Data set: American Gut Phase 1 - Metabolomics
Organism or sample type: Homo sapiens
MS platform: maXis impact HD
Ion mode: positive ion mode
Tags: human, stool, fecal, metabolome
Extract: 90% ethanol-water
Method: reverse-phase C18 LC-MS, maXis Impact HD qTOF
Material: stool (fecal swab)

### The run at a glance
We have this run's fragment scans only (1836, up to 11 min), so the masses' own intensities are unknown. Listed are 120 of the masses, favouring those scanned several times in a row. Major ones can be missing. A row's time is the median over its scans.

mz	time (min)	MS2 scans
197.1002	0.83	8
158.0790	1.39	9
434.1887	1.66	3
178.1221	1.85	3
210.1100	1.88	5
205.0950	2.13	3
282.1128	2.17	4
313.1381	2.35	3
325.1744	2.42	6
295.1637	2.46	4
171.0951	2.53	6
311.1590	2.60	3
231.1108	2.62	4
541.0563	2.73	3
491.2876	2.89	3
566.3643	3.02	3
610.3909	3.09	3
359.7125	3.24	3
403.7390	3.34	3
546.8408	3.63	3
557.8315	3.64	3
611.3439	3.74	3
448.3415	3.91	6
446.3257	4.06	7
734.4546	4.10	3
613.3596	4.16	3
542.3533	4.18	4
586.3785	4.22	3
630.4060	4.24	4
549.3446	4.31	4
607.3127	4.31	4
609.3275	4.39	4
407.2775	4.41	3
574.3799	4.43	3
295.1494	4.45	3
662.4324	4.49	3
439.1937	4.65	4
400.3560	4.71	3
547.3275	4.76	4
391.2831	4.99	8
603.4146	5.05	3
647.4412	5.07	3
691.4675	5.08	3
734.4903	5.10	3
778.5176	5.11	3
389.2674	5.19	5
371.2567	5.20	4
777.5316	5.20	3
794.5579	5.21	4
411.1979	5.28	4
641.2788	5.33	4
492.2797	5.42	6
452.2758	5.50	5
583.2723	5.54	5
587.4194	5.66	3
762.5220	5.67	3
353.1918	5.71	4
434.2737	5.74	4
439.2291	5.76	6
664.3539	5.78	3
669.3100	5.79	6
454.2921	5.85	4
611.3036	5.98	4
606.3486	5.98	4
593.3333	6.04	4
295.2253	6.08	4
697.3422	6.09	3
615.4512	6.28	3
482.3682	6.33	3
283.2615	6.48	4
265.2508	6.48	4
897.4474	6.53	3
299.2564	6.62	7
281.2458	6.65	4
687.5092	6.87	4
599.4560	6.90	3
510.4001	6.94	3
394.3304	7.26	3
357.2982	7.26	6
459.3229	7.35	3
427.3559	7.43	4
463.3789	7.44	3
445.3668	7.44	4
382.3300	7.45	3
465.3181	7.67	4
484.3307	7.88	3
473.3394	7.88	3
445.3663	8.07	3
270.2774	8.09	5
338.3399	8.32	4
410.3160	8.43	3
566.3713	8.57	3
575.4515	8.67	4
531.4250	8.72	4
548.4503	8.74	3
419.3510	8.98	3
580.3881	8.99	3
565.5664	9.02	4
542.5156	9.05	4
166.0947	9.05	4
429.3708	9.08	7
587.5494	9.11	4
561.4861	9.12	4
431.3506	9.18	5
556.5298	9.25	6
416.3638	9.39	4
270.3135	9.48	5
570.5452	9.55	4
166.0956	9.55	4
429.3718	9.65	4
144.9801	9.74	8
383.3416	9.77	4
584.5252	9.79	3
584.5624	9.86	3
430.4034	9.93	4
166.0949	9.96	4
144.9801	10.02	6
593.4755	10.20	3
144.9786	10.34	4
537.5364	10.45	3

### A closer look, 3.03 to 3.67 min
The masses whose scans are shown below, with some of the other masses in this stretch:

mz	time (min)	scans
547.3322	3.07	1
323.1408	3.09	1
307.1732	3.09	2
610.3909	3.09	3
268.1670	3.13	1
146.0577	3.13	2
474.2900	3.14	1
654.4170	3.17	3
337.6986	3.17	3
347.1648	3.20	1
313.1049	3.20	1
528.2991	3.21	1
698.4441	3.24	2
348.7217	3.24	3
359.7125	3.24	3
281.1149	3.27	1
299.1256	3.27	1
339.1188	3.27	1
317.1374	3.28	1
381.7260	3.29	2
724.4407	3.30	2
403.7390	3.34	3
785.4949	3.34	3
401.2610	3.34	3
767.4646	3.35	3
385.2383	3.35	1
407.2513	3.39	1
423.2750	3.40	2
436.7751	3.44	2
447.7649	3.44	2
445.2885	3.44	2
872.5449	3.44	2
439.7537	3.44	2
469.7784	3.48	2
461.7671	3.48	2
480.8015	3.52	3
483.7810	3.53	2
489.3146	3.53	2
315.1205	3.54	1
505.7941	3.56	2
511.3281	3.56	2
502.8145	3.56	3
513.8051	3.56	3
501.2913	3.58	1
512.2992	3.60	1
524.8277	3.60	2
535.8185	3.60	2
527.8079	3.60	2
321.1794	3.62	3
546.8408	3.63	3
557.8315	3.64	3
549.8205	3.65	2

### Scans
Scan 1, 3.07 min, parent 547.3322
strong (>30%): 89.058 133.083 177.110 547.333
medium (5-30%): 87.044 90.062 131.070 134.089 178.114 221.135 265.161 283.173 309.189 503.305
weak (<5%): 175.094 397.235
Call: Ion formula C24H51O13+; adduct and structure open. Estimated probability 0.99. Likely class: Organooxygen compounds.
Peak assignments:
m/z 547.333 precursor
m/z 503.305 C22H47O12+ loss of C2H4O
m/z 309.189 C14H29O7+
m/z 283.173 C12H27O7+
m/z 265.161 C12H25O6+
m/z 221.135 C10H21O5+
m/z 177.110 C8H17O4+
m/z 175.094 C8H15O4+
m/z 133.083 C6H13O3+
m/z 131.070 C6H11O3+
m/z 89.058 C4H9O2+
m/z 87.044 C4H7O2+

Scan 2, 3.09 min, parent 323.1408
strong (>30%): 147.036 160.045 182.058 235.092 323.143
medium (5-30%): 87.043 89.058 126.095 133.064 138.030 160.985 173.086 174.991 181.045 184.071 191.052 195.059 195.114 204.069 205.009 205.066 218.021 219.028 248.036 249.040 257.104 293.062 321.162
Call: Small ions: 89.058 C4H9O2+, 87.043 C4H7O2+. No confident formula. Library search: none.

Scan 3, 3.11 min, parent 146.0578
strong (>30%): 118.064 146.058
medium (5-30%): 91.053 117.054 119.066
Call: Ion formula C9H8NO+; adduct and structure open. Estimated probability 1.00.
Peak assignments:
m/z 146.058 precursor
m/z 118.064 C8H8N+ loss of CO
m/z 91.053 C7H7+ loss of C2HNO

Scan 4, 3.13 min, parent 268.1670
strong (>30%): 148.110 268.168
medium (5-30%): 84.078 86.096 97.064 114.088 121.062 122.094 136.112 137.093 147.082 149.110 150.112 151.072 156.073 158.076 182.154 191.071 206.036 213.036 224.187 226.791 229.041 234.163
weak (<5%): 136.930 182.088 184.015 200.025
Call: Small ions: 136.112 C9H14N+, 86.096 C5H12N+. Candidate ion formulas, none certain: C18H22NO+, score 0.44; C11H27NO4P+, score 0.13. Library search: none.

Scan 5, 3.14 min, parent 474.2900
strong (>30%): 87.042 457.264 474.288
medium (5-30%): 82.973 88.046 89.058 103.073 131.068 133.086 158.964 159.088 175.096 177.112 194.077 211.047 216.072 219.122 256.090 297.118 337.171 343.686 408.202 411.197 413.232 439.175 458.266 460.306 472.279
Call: C20H44NO11+; most likely C20H40O11 as [M+NH4]+. No structure assigned. Estimated probability 0.92.
Candidates for C20H40O11 [M+NH4]+, with the chance of each:
CC(=O)OCCOCCOCCOCCOCCOCCOCCOCCOCCO (in silico) 20%
other 80%
Peak assignments:
m/z 474.288 precursor
m/z 457.264 C20H41O11+ loss of NH3
m/z 413.232 C18H37O10+ loss of C2H7NO
m/z 219.122 C10H19O5+
m/z 175.096 C8H15O4+
m/z 133.086 C6H13O3+
m/z 131.068 C6H11O3+
m/z 103.073 C5H11O2+
m/z 89.058 C4H9O2+
m/z 87.042 C4H7O2+

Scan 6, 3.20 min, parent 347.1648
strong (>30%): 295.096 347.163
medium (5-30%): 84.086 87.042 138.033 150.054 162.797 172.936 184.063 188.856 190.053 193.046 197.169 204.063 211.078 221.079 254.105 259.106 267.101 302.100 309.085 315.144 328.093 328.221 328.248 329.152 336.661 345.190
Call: Neutral losses: H2O to 329.152. Small ions: 87.042 C4H7O2+. No confident formula. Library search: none.

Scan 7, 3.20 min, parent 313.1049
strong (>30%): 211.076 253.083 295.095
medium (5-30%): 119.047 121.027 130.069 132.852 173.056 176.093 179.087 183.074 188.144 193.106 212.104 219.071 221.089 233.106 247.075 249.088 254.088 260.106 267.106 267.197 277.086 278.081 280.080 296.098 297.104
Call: C18H17O5+; most likely C18H16O5 as [M+H]+. No structure assigned. Estimated probability 0.76.
Peak assignments:
m/z 295.095 C18H15O4+ loss of H2O
m/z 277.086 C18H13O3+ loss of 2 H2O
m/z 253.083 C16H13O3+ loss of C2H4O2
m/z 249.088 C17H13O2+ loss of CH2O2 + H2O
m/z 247.075 C17H11O2+
m/z 121.027 C7H5O2+ loss of C11H12O3
m/z 119.047 C8H7O+ loss of C10H10O4

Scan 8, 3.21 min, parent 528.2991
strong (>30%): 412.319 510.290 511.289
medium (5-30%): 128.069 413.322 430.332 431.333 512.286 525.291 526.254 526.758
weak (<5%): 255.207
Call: C27H46NO7S+; most likely C27H45NO7S as [M+H]+. No structure assigned.

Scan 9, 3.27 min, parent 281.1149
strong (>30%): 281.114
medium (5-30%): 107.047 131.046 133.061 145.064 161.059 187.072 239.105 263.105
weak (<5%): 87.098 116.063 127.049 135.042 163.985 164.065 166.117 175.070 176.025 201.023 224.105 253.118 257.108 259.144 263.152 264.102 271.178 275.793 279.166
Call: Neutral losses: CO to 253.118, C2H2O to 239.105. No confident formula. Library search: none.

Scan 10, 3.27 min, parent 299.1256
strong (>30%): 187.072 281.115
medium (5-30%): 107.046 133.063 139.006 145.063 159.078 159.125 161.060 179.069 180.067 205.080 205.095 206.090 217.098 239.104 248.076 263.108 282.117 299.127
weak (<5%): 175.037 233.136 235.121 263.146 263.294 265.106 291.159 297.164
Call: Tentative: Enterolactone (C18H18O4, [M+H]+), O=C1OCC(Cc2cccc(O)c2)C1Cc1cccc(O)c1, or a close isomer.
Peak assignments:
m/z 299.127 precursor
m/z 281.115 C18H17O3+ loss of H2O
m/z 239.104 C16H15O2+ loss of C2H4O2
m/z 187.072 C12H11O2+ loss of C6H8O2
m/z 179.069 C10H11O3+ loss of C8H8O
m/z 159.078 C11H11O+ loss of C7H8O3
m/z 145.063 C10H9O+ loss of C8H10O3
m/z 133.063 C9H9O+ loss of C9H10O3

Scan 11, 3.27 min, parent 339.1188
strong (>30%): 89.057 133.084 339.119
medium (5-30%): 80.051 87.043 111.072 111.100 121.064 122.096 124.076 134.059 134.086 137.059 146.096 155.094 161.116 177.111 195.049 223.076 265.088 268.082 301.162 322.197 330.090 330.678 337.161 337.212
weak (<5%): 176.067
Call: C18H20NaO5+; most likely C18H20O5 as [M+Na]+. No structure assigned. Another ion of the same compound would help confirm this. Estimated probability 0.93.
Peak assignments:
m/z 339.119 precursor
m/z 137.059 C8H9O2+
m/z 121.064 C8H9O+
m/z 87.043 C4H7O2+

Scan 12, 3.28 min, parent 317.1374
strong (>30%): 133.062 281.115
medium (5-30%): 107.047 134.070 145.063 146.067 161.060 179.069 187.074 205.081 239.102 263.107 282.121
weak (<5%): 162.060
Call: Elutes with scan 11, and together they fit one molecule, C18H20O5, as [M+Na]+ there and [M+H]+ here. So this ion is probably C18H21O5+.
Peak assignments:
m/z 281.115 C18H17O3+ loss of 2 H2O
m/z 239.102 C16H15O2+ loss of C2H6O3
m/z 187.074 C12H11O2+ loss of C6H10O3
m/z 179.069 C10H11O3+ loss of C8H10O2
m/z 161.060 C10H9O2+ loss of C8H12O3
m/z 145.063 C10H9O+ loss of C8H12O4
m/z 133.062 C9H9O+ loss of C9H12O4
m/z 107.047 C7H7O+

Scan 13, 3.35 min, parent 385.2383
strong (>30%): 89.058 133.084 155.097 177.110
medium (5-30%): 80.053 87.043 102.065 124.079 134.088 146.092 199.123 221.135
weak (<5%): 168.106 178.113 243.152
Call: Small ions: 89.058 C4H9O2+, 87.043 C4H7O2+. No confident formula. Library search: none.

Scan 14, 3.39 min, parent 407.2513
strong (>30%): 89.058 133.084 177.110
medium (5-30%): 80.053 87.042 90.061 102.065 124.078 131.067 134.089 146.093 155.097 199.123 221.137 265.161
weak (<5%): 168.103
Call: Small ions: 89.058 C4H9O2+, 87.042 C4H7O2+. No confident formula. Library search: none.

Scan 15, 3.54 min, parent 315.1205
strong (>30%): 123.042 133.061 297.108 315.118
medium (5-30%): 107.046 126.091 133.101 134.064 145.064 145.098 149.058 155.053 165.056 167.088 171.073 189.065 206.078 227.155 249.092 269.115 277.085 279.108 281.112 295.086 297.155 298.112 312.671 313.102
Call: C18H19O5+; most likely C18H18O5 as [M+H]+. No structure assigned. Some main peaks are unassigned, so the spectrum may be mixed.

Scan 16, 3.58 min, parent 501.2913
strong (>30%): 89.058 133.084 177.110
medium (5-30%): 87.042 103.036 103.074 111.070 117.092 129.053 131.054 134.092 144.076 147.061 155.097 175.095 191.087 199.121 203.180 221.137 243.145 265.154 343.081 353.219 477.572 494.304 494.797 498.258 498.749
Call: Tentative composition C22H45O12+. A better scan would help confirm this. Estimated probability 0.68.
Peak assignments:
m/z 265.154 C19H21O+
m/z 221.137 C10H21O5+
m/z 177.110 C8H17O4+
m/z 175.095 C8H15O4+
m/z 133.084 C6H13O3+
m/z 129.053 C6H9O3+
m/z 103.074 C5H11O2+
m/z 89.058 C4H9O2+
m/z 87.042 C4H7O2+

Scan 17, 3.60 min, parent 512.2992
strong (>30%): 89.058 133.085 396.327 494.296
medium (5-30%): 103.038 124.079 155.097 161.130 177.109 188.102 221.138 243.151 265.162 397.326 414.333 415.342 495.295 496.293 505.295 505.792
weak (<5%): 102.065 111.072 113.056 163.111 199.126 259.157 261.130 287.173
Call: Small ions: 103.038 C4H7O3+, 89.058 C4H9O2+. No confident formula. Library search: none.

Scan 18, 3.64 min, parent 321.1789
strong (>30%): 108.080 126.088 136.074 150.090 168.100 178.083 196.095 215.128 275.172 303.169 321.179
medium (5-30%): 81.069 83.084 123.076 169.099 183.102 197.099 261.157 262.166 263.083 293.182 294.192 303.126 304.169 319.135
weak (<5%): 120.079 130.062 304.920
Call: Ion formula C17H25N2O4+; adduct and structure open. Estimated probability 1.00.
Peak assignments:
m/z 321.179 precursor
m/z 303.169 C17H23N2O3+ loss of H2O
m/z 293.182 C16H25N2O3+ loss of CO
m/z 275.172 C16H23N2O2+ loss of CH2O2
m/z 261.157 C15H21N2O2+ loss of C2H4O2
m/z 196.095 C10H14NO3+ loss of C7H11NO
m/z 178.083 C10H12NO2+ loss of C7H13NO2
m/z 169.099 C13H13+ loss of C4H12N2O4
m/z 168.100 C9H14NO2+ loss of C8H11NO2
m/z 150.090 C9H12NO+ loss of C8H13NO3
m/z 136.074 C8H10NO+ loss of C9H15NO3
m/z 123.076 C3H11N2O3+ loss of C14H14O
m/z 120.079 C8H10N+
m/z 108.080 C7H10N+
m/z 83.084 C6H11+
m/z 81.069 C6H9+

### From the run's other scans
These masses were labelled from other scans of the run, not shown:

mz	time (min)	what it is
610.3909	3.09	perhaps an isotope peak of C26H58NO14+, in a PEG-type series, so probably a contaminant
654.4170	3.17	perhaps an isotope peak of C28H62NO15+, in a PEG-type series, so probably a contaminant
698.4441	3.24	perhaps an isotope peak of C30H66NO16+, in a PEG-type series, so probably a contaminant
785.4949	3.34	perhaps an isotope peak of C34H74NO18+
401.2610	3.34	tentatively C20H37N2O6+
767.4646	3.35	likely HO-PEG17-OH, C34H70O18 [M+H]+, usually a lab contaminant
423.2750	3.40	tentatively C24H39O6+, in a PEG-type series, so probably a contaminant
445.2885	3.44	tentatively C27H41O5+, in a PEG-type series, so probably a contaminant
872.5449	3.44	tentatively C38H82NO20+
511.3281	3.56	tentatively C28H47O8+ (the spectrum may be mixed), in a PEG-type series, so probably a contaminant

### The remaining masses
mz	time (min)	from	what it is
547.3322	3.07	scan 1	C24H51O13+
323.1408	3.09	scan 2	unlabelled
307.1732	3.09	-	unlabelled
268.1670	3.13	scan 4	unlabelled
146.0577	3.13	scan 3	C9H8NO+
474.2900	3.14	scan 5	probably C20H40O11 [M+NH4]+
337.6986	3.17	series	probably an ethoxylated polymer, one of a series 44.026 Da apart in neutral mass
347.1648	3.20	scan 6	unlabelled
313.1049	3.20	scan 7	probably C18H16O5 [M+H]+
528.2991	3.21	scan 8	probably C27H45NO7S [M+H]+
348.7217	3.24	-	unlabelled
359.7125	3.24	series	probably an ethoxylated polymer, one of a series 44.026 Da apart in neutral mass
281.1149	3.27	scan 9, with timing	probably [M+H-H2O]+ of the molecule that gives 299.1256 (tentatively Enterolactone or an isomer)
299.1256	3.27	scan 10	tentatively Enterolactone or an isomer, C18H18O4 [M+H]+
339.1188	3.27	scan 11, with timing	probably [M+Na]+ of the molecule that gives 317.1374 (C18H20O5)
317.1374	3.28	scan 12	probably C18H20O5 [M+H]+
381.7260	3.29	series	probably an ethoxylated polymer, one of a series 44.026 Da apart in neutral mass
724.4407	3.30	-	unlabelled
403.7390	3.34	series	probably an ethoxylated polymer, one of a series 44.026 Da apart in neutral mass
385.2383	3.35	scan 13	unlabelled
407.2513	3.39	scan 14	unlabelled
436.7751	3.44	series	probably an ethoxylated polymer, one of a series 44.026 Da apart in neutral mass
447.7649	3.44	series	probably an ethoxylated polymer, one of a series 44.026 Da apart in neutral mass
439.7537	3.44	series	probably an ethoxylated polymer, one of a series 44.026 Da apart in neutral mass
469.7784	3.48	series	probably an ethoxylated polymer, one of a series 44.026 Da apart in neutral mass
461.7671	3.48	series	probably an ethoxylated polymer, one of a series 44.026 Da apart in neutral mass
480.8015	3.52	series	probably an ethoxylated polymer, one of a series 44.026 Da apart in neutral mass
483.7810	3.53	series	probably an ethoxylated polymer, one of a series 44.026 Da apart in neutral mass
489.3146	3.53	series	probably an ethoxylated polymer, one of a series 44.026 Da apart in neutral mass
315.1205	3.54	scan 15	probably C18H18O5 [M+H]+ (the spectrum may be mixed)
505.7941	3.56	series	probably an ethoxylated polymer, one of a series 44.026 Da apart in neutral mass
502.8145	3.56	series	probably an ethoxylated polymer, one of a series 44.026 Da apart in neutral mass
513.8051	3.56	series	probably an ethoxylated polymer, one of a series 44.026 Da apart in neutral mass
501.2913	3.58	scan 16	tentatively C22H45O12+, in a PEG-type series, so probably a contaminant
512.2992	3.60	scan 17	unlabelled
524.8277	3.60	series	probably an ethoxylated polymer, one of a series 44.026 Da apart in neutral mass
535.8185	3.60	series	probably an ethoxylated polymer, one of a series 44.026 Da apart in neutral mass
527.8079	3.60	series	probably an ethoxylated polymer, one of a series 44.026 Da apart in neutral mass
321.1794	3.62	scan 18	C17H25N2O4+
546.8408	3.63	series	probably an ethoxylated polymer, one of a series 44.026 Da apart in neutral mass
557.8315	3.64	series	probably an ethoxylated polymer, one of a series 44.026 Da apart in neutral mass
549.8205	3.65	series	probably an ethoxylated polymer, one of a series 44.026 Da apart in neutral mass

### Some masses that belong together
- At 3.27 min, 2 masses probably come from one molecule, tentatively Enterolactone or an isomer (C18H18O4): 299.1256 [M+H]+ and 281.1149 [M+H-H2O]+.
- At 3.28 min, 2 masses probably come from one molecule, C18H20O5: 317.1374 [M+H]+ and 339.1188 [M+Na]+.